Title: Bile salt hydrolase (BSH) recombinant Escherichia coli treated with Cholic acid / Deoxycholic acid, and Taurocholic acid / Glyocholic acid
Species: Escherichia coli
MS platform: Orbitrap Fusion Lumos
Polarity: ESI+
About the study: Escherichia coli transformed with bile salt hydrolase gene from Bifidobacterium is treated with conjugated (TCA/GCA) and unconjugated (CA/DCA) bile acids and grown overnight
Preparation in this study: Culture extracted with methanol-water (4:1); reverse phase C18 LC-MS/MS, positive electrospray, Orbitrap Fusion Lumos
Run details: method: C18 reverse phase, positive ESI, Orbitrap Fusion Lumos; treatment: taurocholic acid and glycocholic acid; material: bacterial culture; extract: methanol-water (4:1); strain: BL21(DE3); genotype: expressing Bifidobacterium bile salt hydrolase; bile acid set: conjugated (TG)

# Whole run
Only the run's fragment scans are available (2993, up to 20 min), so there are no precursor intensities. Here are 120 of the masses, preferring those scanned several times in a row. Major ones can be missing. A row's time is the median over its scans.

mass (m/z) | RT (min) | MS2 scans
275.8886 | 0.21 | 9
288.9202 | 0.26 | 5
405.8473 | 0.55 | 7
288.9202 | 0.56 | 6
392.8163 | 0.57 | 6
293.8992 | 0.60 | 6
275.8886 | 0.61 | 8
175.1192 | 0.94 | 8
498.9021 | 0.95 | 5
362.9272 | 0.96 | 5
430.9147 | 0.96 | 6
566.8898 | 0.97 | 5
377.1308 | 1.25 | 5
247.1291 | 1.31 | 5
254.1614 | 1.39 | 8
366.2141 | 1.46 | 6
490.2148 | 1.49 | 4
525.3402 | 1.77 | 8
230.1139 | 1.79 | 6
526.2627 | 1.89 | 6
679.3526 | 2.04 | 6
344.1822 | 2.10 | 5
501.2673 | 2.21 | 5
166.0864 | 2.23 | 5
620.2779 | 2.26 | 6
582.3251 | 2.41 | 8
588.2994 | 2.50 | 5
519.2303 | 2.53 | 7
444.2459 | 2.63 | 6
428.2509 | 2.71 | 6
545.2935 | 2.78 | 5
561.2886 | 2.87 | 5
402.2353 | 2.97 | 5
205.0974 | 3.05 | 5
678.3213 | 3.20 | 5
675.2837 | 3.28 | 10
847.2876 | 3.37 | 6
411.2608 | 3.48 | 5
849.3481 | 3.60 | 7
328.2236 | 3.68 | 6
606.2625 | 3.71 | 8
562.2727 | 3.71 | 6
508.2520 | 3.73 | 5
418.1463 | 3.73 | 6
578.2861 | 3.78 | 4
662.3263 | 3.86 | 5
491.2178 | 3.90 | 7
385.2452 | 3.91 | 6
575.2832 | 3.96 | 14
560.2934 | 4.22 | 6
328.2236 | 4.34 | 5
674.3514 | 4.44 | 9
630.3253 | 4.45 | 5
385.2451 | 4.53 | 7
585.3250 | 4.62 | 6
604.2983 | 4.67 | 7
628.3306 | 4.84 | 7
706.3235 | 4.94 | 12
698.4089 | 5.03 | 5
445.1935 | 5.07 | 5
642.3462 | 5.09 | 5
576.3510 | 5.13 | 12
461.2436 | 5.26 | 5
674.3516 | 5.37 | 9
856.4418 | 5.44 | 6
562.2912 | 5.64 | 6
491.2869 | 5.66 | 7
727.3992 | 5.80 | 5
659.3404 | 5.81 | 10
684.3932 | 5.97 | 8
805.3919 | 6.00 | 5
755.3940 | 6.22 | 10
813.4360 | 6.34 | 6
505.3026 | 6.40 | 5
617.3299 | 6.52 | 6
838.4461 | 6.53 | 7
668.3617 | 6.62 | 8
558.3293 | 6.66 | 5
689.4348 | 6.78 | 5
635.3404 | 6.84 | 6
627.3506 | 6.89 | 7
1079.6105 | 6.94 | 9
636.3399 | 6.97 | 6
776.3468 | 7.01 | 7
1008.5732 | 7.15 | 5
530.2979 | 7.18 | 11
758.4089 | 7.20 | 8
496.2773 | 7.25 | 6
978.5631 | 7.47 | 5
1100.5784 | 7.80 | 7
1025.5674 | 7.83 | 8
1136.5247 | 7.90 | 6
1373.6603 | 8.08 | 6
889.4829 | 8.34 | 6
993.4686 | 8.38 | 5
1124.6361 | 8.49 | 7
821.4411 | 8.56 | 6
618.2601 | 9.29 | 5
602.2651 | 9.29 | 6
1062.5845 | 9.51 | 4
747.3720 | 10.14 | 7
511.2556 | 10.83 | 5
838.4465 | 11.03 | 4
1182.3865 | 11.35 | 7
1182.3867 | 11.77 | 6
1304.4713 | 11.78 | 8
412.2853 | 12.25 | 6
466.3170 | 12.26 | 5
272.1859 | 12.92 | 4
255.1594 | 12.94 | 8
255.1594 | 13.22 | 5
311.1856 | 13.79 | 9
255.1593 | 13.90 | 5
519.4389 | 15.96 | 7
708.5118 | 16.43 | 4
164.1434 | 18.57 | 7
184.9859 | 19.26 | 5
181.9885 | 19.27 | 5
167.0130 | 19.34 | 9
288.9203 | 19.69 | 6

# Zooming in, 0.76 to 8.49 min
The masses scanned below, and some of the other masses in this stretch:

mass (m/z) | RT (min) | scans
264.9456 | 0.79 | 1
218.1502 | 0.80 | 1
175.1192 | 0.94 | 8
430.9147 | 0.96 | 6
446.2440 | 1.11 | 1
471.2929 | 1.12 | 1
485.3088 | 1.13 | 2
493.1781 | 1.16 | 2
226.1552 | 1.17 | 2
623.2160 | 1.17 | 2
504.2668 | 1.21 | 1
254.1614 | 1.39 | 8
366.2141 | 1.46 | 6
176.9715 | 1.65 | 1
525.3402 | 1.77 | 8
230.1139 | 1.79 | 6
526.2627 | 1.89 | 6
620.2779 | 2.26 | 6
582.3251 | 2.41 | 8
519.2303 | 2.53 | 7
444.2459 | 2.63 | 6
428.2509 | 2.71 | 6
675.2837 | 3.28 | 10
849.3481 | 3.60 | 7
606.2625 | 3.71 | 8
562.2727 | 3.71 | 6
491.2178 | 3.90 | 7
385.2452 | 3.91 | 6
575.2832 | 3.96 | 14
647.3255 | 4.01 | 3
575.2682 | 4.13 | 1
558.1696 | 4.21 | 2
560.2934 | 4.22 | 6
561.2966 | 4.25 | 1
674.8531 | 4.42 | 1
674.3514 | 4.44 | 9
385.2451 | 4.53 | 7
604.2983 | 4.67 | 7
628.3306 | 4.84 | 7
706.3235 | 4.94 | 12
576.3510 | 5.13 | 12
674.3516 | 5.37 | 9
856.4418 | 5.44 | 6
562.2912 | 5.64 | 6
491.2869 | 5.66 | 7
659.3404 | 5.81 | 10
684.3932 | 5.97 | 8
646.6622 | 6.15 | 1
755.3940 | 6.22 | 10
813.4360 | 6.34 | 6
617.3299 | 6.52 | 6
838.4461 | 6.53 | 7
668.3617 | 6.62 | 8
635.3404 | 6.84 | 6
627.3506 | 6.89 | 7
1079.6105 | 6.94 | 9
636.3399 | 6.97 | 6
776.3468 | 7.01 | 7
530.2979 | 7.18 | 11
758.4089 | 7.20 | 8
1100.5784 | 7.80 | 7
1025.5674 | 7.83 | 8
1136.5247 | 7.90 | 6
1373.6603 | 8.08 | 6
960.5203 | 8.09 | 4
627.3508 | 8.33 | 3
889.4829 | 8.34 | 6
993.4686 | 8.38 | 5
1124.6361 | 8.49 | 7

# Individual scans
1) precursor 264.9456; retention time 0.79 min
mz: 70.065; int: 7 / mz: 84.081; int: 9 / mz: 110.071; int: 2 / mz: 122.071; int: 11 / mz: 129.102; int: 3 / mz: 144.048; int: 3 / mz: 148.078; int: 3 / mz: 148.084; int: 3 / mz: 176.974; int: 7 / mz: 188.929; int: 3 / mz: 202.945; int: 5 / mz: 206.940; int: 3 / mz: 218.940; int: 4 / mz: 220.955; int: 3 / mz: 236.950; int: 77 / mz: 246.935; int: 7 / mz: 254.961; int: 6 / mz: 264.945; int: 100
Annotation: Reads as inorganic or metal-containing ion. Estimated probability 0.80.

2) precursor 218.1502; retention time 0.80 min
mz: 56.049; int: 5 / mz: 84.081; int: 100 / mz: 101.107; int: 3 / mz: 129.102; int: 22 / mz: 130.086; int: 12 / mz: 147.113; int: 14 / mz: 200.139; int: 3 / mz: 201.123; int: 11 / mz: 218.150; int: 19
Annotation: Composition C9H20N3O3+; not identified further. Estimated probability 1.00.

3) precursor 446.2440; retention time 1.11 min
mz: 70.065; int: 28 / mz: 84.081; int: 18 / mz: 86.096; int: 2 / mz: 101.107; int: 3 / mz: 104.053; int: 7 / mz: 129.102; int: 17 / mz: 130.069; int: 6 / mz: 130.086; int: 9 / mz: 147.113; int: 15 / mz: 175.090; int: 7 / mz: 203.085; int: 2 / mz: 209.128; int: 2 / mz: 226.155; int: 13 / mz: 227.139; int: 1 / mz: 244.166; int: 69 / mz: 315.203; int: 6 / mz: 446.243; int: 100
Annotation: Likely formula C19H35N5O5S ([M+H]+, ion C19H36N5O5S+). Estimated probability 0.99. Likely class: Polypeptides.
Possible structures for C19H35N5O5S [M+H]+ (probability): CSCCC(N)C(=O)NC(C)C(=O)N1CCCC1C(=O)NC(CCCCN)C(=O)O (in silico): 0.23 | other: 0.77

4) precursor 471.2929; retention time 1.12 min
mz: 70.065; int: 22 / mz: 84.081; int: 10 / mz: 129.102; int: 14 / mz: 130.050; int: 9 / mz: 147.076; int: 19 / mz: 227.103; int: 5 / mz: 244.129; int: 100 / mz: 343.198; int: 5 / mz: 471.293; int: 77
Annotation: Likely formula C21H38N6O6 ([M+H]+, ion C21H39N6O6+). Estimated probability 0.98.
Possible structures for C21H38N6O6 [M+H]+ (probability): CC(C)C(NC(=O)C(N)CCCCN)C(=O)N1CCCC1C(=O)NC(CCC(N)=O)C(=O)O (in silico): 0.20 | other: 0.80

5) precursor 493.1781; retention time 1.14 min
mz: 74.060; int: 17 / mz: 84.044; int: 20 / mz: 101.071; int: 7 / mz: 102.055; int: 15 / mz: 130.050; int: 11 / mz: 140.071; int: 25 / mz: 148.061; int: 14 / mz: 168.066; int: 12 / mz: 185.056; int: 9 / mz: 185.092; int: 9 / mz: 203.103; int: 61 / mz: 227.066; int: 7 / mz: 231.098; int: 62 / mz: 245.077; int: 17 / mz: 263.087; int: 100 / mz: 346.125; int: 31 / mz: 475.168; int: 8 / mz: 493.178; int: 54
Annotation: Likely formula C18H28N4O12 ([M+H]+, ion C18H29N4O12+). Estimated probability 1.00. Likely class: Polypeptides.
Possible structures for C18H28N4O12 [M+H]+ (probability): CC(O)C(N)C(=O)NC(CCC(=O)O)C(=O)NC(CC(=O)O)C(=O)NC(CCC(=O)O)C(=O)O (in silico): 0.18 | other: 0.82

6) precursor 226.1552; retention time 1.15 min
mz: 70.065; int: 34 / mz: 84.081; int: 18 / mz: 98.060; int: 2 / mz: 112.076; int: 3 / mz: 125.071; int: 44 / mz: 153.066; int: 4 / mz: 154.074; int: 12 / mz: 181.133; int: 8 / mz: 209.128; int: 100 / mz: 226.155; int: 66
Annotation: Composition C11H20N3O2+; not identified further. Estimated probability 0.99. Likely class: Carboxylic acids and derivatives.

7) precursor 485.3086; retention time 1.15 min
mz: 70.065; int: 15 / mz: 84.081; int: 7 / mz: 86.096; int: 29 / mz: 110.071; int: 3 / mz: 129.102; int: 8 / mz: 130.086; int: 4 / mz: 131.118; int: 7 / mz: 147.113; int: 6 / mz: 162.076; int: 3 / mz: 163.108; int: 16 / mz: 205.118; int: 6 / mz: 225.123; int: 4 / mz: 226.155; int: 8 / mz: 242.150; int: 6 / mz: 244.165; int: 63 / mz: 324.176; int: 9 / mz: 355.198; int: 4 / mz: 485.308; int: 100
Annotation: Likely formula C22H40N6O6 ([M+H]+, ion C22H41N6O6+). Estimated probability 1.00.
Possible structures for C22H40N6O6 [M+H]+ (probability): CCC(C)C(N)C(=O)NC(CCC(N)=O)C(=O)N1CCCC1C(=O)NC(CCCCN)C(=O)O (in silico): 0.11 | CC(C)CC(N)C(=O)NC(CCC(N)=O)C(=O)N1CCCC1C(=O)NC(CCCCN)C(=O)O (in silico): 0.04 | other: 0.85

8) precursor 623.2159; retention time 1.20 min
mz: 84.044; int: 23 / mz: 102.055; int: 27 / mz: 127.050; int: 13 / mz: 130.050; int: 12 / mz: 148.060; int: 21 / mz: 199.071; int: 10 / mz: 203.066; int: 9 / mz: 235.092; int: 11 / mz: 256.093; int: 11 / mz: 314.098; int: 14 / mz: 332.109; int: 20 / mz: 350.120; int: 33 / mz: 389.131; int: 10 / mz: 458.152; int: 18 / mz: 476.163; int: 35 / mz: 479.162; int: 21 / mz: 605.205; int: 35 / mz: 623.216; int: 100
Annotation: Likely formula C22H34N6O15 ([M+H]+, ion C22H35N6O15+). Estimated probability 0.98. Likely class: Polypeptides.
Possible structures for C22H34N6O15 [M+H]+ (probability): NCC(=O)NC(CO)C(=O)NC(CCC(=O)O)C(=O)NC(CC(=O)O)C(=O)NC(CO)C(=O)NC(CCC(=O)O)C(=O)O (in silico): 0.20 | other: 0.80

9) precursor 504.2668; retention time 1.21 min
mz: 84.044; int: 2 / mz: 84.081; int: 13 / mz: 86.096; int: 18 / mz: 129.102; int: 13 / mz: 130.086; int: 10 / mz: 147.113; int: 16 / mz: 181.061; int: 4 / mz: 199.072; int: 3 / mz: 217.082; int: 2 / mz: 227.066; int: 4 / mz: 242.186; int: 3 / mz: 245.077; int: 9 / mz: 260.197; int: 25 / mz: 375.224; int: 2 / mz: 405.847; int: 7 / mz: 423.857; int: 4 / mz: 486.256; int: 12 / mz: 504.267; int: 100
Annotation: Likely formula C21H37N5O9 ([M+H]+, ion C21H38N5O9+). Estimated probability 1.00.
Possible structures for C21H37N5O9 [M+H]+ (probability): CCC(C)C(NC(=O)C(CC(=O)O)NC(=O)C(N)CCC(=O)O)C(=O)NC(CCCCN)C(=O)O (in silico): 0.11 | CC(C)CC(NC(=O)C(CC(=O)O)NC(=O)C(N)CCC(=O)O)C(=O)NC(CCCCN)C(=O)O (in silico): 0.04 | other: 0.85

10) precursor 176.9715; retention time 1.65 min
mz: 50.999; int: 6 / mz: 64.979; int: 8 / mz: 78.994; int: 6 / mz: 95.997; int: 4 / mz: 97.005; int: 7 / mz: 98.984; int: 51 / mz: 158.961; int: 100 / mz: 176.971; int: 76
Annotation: Tentatively Medronic acid, O=P(O)(O)CP(=O)(O)O or a related isomer (CH6O6P2, [M+H]+). Estimated probability 0.53. Likely class: Organic phosphonic acids and derivatives.
Possible structures for CH6O6P2 [M+H]+ (probability): Medronic acid, O=P(O)(O)CP(=O)(O)O: 0.48 | other: 0.52

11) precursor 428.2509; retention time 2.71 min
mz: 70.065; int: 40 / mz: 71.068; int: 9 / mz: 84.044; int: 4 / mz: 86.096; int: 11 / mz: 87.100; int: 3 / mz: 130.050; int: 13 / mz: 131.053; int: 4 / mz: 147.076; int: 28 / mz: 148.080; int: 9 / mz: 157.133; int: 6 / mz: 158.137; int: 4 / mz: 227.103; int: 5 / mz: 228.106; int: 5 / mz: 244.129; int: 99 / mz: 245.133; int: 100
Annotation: Likely formula C19H33N5O6 ([M+H]+, ion C19H34N5O6+). Estimated probability 1.00.
Possible structures for C19H33N5O6 [M+H]+ (probability): CCC(C)C(NC(=O)C(C)N)C(=O)N1CCCC1C(=O)NC(CCC(N)=O)C(=O)O (in silico): 0.07 | CC(C)CC(NC(=O)C(C)N)C(=O)N1CCCC1C(=O)NC(CCC(N)=O)C(=O)O (in silico): 0.06 | other: 0.87

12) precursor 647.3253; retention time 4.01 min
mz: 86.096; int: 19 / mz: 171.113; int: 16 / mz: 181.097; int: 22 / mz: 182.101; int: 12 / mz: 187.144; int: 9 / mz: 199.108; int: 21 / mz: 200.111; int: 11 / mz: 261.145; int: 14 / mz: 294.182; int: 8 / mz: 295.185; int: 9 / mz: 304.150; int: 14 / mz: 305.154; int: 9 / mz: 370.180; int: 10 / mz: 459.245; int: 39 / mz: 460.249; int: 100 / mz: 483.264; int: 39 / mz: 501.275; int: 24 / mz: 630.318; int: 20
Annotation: Likely formula C27H46N6O12 ([M+H]+, ion C27H47N6O12+). A better scan would help confirm this. Estimated probability 0.91.

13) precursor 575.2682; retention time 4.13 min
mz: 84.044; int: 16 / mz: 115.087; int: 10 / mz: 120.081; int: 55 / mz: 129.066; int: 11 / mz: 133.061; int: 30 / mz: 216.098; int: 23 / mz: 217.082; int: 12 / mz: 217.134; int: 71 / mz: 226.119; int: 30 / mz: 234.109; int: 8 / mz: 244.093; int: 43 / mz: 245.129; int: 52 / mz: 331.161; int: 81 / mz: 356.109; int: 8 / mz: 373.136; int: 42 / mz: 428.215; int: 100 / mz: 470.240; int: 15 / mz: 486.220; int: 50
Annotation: Best ion formula, uncertain: C23H39N6O11+. This spectrum alone may not be enough to confirm it. Estimated probability 0.54.

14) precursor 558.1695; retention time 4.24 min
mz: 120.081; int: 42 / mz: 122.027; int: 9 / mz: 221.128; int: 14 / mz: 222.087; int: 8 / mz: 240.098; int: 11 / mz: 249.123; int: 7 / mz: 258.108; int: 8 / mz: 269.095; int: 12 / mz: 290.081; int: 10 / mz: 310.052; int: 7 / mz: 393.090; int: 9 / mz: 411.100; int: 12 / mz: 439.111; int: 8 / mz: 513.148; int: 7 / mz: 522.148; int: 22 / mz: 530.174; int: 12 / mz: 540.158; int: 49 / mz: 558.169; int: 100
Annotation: Likely formula C22H31N5O8S2 ([M+H]+, ion C22H32N5O8S2+). Estimated probability 0.83.

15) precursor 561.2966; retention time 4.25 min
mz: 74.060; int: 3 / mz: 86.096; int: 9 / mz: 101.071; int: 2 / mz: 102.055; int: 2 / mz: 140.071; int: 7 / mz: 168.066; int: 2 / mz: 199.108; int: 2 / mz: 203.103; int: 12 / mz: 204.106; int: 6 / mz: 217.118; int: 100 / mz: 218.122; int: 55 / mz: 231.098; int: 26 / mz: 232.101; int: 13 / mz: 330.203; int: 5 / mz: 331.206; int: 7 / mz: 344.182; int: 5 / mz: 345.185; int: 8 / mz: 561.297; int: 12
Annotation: Likely formula C24H41N5O10 ([M+H]+, ion C24H42N5O10+). The selected precursor is its M+1 isotope peak. Estimated probability 0.92.

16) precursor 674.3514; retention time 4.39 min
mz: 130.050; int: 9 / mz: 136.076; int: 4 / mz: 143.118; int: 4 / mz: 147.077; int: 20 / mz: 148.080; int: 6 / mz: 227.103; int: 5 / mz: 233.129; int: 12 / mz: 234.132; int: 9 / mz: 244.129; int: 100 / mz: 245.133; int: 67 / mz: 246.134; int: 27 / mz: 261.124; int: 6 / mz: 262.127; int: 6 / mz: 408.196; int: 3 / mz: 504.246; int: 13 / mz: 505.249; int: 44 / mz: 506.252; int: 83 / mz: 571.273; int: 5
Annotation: Tentatively CC(N)C(=O)NC(C(=O)N1CCCC1C(=O)NC(Cc1ccc(O)cc1)C(=O)N1CCCC1C(=O)NC(CCC(N)=O)C(=O)O)C(C)C or a related isomer (C32H47N7O9, [M+H]+). Estimated probability 0.50.
Possible structures for C32H47N7O9 [M+H]+ (probability): CC(N)C(=O)NC(C(=O)N1CCCC1C(=O)NC(Cc1ccc(O)cc1)C(=O)N1CCCC1C(=O)NC(CCC(N)=O)C(=O)O)C(C)C: 0.35 | other: 0.65

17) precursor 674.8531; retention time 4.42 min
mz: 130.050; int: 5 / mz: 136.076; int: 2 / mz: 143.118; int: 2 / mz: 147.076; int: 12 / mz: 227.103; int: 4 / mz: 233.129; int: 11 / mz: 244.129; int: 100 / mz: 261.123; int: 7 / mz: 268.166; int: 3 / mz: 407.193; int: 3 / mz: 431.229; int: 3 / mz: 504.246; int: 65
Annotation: Low-mass fragments fit 147.076 C5H11N2O3+, 130.050 C5H8NO3+.

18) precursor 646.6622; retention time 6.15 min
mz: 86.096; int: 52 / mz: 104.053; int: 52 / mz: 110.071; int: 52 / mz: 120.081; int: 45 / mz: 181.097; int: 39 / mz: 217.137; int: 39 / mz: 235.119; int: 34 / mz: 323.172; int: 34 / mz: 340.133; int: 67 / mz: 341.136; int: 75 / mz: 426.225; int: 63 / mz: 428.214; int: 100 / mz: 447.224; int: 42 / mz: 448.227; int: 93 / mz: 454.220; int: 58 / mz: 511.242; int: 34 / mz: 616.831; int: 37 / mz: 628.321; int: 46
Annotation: Low-mass fragments fit 120.081 C8H10N+, 110.071 C5H8N3+, 86.096 C5H12N+. Possible markers: 120.081 (phenylalanine immonium), 110.071 (histidine immonium), 86.096 (leucine or isoleucine immonium).

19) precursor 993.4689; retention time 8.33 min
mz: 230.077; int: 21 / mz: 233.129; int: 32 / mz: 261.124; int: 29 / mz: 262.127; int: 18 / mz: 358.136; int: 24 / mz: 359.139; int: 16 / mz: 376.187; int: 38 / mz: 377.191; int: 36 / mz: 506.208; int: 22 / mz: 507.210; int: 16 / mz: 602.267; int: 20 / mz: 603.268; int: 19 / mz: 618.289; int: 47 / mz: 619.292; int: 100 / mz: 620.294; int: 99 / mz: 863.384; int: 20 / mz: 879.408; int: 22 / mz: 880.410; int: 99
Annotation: Best ion formula, uncertain: C47H65N10O14+. A better scan would help confirm this. Estimated probability 0.76.

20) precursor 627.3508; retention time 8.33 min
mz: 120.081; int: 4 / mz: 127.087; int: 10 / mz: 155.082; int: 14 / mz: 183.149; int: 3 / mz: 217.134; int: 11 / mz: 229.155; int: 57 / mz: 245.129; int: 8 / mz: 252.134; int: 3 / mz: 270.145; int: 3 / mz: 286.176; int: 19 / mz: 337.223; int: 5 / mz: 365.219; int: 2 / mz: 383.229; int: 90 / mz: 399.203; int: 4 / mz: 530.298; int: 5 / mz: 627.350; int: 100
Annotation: Tentatively Isoleucine, L-prolyl-phenylalanyl-prolylglycyl-prolyl-, CCC(C)C(NC(=O)C1CCCN1C(=O)CNC(=O)C1CCCN1C(=O)C(Cc1ccccc1)NC(=O)C1CCCN1)C(=O)O or a related isomer (C32H46N6O7, [M+H]+). Estimated probability 0.53.
Possible structures for C32H46N6O7 [M+H]+ (probability): Isoleucine, L-prolyl-phenylalanyl-prolylglycyl-prolyl-, CCC(C)C(NC(=O)C1CCCN1C(=O)CNC(=O)C1CCCN1C(=O)C(Cc1ccccc1)NC(=O)C1CCCN1)C(=O)O: 0.42 | CC(C)CC(NC(=O)C1CCCN1C(=O)CNC(=O)C1CCCN1C(=O)C(Cc1ccccc1)NC(=O)C1CCCN1)C(=O)O (in silico): 0.03 | other: 0.55

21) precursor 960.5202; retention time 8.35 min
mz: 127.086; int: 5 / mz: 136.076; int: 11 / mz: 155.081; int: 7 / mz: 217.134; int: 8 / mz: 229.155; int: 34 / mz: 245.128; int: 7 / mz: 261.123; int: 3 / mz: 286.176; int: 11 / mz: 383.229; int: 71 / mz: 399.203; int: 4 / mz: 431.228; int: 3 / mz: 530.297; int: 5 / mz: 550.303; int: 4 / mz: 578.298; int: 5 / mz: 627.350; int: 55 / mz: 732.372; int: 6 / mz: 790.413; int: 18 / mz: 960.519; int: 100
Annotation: Likely formula C49H69N9O11 ([M+H]+, ion C49H70N9O11+). Estimated probability 0.84. Likely class: Carboxylic acids and derivatives. A better scan would help confirm this.

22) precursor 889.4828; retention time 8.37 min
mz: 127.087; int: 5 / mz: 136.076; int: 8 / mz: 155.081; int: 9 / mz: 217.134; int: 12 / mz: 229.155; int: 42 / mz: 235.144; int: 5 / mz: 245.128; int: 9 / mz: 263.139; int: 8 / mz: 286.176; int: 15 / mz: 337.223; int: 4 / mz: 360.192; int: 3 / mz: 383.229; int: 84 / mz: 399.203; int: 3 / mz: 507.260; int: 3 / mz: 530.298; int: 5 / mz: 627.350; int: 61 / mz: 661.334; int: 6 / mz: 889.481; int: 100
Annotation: Tentatively CCC(C)C(NC(=O)C1CCCN1C(=O)CNC(=O)C1CCCN1C(=O)C(Cc1ccccc1)NC(=O)C1CCCN1C(=O)C(Cc1ccc(O)cc1)NC(=O)C(N)C(C)C)C(=O)O or a related isomer (C46H64N8O10, [M+H]+). Estimated probability 0.51.
Possible structures for C46H64N8O10 [M+H]+ (probability): CCC(C)C(NC(=O)C1CCCN1C(=O)CNC(=O)C1CCCN1C(=O)C(Cc1ccccc1)NC(=O)C1CCCN1C(=O)C(Cc1ccc(O)cc1)NC(=O)C(N)C(C)C)C(=O)O: 0.38 | other: 0.62

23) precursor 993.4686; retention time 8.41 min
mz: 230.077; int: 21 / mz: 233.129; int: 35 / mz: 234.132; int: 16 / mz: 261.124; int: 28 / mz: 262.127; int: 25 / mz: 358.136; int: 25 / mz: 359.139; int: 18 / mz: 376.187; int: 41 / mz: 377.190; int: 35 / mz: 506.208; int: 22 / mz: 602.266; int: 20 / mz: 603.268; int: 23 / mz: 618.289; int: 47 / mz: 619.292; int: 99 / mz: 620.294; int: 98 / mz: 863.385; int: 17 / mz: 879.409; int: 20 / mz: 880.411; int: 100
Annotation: Best ion formula, uncertain: C47H65N10O14+. A better scan would help confirm this. Estimated probability 0.76.

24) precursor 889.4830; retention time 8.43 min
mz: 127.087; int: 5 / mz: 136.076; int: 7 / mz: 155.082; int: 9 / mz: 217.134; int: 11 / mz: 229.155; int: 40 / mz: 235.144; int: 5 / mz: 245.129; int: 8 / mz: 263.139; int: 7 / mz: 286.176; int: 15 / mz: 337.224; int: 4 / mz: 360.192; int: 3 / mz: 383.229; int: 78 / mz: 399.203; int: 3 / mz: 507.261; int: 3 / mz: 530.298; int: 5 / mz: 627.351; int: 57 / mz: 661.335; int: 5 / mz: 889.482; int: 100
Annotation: Tentatively CCC(C)C(NC(=O)C1CCCN1C(=O)CNC(=O)C1CCCN1C(=O)C(Cc1ccccc1)NC(=O)C1CCCN1C(=O)C(Cc1ccc(O)cc1)NC(=O)C(N)C(C)C)C(=O)O or a related isomer (C46H64N8O10, [M+H]+). Estimated probability 0.51. Likely class: Carboxylic acids and derivatives.
Possible structures for C46H64N8O10 [M+H]+ (probability): CCC(C)C(NC(=O)C1CCCN1C(=O)CNC(=O)C1CCCN1C(=O)C(Cc1ccccc1)NC(=O)C1CCCN1C(=O)C(Cc1ccc(O)cc1)NC(=O)C(N)C(C)C)C(=O)O: 0.38 | other: 0.62

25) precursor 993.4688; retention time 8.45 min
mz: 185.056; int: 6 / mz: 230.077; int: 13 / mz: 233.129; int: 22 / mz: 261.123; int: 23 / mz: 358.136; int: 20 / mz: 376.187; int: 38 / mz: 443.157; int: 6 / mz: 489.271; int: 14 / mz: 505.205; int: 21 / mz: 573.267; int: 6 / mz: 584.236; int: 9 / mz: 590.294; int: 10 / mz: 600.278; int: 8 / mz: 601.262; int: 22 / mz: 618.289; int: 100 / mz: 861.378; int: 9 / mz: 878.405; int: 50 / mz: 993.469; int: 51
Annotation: Likely formula C47H64N10O14 ([M+H]+, ion C47H65N10O14+). Estimated probability 0.74.

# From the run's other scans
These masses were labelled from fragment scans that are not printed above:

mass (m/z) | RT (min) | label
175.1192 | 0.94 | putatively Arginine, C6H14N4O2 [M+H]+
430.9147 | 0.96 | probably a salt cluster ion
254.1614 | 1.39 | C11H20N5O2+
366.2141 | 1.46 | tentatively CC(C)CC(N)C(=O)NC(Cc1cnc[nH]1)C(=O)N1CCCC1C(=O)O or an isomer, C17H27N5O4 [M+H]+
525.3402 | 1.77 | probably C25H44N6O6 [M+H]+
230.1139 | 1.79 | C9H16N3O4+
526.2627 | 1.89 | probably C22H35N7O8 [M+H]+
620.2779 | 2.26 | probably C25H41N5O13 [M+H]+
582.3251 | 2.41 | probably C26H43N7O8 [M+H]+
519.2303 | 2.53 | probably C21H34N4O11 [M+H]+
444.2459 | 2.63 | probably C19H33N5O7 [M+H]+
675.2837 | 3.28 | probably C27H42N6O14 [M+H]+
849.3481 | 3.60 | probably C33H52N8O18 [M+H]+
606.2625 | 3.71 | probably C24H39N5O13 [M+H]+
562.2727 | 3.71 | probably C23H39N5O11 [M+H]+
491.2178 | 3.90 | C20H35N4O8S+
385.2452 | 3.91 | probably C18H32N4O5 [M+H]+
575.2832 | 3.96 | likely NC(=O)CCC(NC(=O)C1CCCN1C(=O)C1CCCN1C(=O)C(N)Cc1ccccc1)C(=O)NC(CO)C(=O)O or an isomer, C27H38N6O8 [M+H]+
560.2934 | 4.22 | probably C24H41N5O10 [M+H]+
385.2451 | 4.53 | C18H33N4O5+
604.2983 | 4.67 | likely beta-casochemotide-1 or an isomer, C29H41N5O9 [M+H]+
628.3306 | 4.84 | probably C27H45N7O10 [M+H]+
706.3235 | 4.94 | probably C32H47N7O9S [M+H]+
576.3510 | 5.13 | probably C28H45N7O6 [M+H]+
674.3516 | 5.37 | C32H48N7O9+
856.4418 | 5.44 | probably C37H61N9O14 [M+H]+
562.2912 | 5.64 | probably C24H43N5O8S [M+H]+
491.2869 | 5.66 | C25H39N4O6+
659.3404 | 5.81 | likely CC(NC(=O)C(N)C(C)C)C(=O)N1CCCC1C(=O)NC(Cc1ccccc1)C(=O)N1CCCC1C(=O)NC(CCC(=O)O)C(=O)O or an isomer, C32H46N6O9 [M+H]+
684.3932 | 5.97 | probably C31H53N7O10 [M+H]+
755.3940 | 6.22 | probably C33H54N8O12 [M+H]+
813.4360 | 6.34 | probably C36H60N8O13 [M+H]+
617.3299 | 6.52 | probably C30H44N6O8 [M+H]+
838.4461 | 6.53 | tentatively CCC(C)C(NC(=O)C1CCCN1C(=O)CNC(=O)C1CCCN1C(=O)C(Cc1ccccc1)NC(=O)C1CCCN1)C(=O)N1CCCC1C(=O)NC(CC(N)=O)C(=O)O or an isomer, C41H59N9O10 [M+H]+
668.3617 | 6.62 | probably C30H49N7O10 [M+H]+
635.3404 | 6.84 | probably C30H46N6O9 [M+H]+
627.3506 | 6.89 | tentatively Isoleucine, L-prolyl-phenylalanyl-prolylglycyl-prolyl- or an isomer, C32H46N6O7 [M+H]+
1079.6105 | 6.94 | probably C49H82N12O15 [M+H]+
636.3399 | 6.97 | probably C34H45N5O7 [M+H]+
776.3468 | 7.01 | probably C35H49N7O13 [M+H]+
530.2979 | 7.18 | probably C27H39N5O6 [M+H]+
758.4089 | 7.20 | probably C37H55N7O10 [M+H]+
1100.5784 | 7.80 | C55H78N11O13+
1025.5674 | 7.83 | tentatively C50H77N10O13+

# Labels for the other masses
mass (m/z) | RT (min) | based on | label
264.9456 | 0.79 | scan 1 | probably an inorganic or metal-containing ion
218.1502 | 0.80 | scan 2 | C9H20N3O3+
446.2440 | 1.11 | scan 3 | probably C19H35N5O5S [M+H]+
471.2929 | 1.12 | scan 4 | probably C21H38N6O6 [M+H]+
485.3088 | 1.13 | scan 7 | probably C22H40N6O6 [M+H]+
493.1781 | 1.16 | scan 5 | probably C18H28N4O12 [M+H]+
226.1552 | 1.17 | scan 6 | C11H20N3O2+
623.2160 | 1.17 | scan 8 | probably C22H34N6O15 [M+H]+
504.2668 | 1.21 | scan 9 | probably C21H37N5O9 [M+H]+
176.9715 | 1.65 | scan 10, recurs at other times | tentatively Medronic acid or an isomer, CH6O6P2 [M+H]+ (perhaps background, or a peak's tail)
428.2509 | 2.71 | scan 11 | probably C19H33N5O6 [M+H]+
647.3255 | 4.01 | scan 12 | probably C27H46N6O12 [M+H]+
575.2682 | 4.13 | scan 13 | tentatively C23H39N6O11+
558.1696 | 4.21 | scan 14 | probably C22H31N5O8S2 [M+H]+
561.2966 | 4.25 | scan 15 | perhaps an isotope peak of C24H42N5O10+
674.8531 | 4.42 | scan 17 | not assigned
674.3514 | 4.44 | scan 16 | tentatively CC(N)C(=O)NC(C(=O)N1CCCC1C(=O)NC(Cc1ccc(O)cc1)C(=O)N1CCCC1C(=O)NC(CCC(N)=O)C(=O)O)C(C)C or an isomer, C32H47N7O9 [M+H]+
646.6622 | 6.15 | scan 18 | not assigned
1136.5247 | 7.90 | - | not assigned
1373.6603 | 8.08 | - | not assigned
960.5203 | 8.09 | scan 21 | probably C49H69N9O11 [M+H]+
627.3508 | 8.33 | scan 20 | tentatively Isoleucine, L-prolyl-phenylalanyl-prolylglycyl-prolyl- or an isomer, C32H46N6O7 [M+H]+
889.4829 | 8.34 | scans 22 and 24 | tentatively CCC(C)C(NC(=O)C1CCCN1C(=O)CNC(=O)C1CCCN1C(=O)C(Cc1ccccc1)NC(=O)C1CCCN1C(=O)C(Cc1ccc(O)cc1)NC(=O)C(N)C(C)C)C(=O)O or an isomer, C46H64N8O10 [M+H]+
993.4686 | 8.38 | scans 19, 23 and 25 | probably C47H64N10O14 [M+H]+
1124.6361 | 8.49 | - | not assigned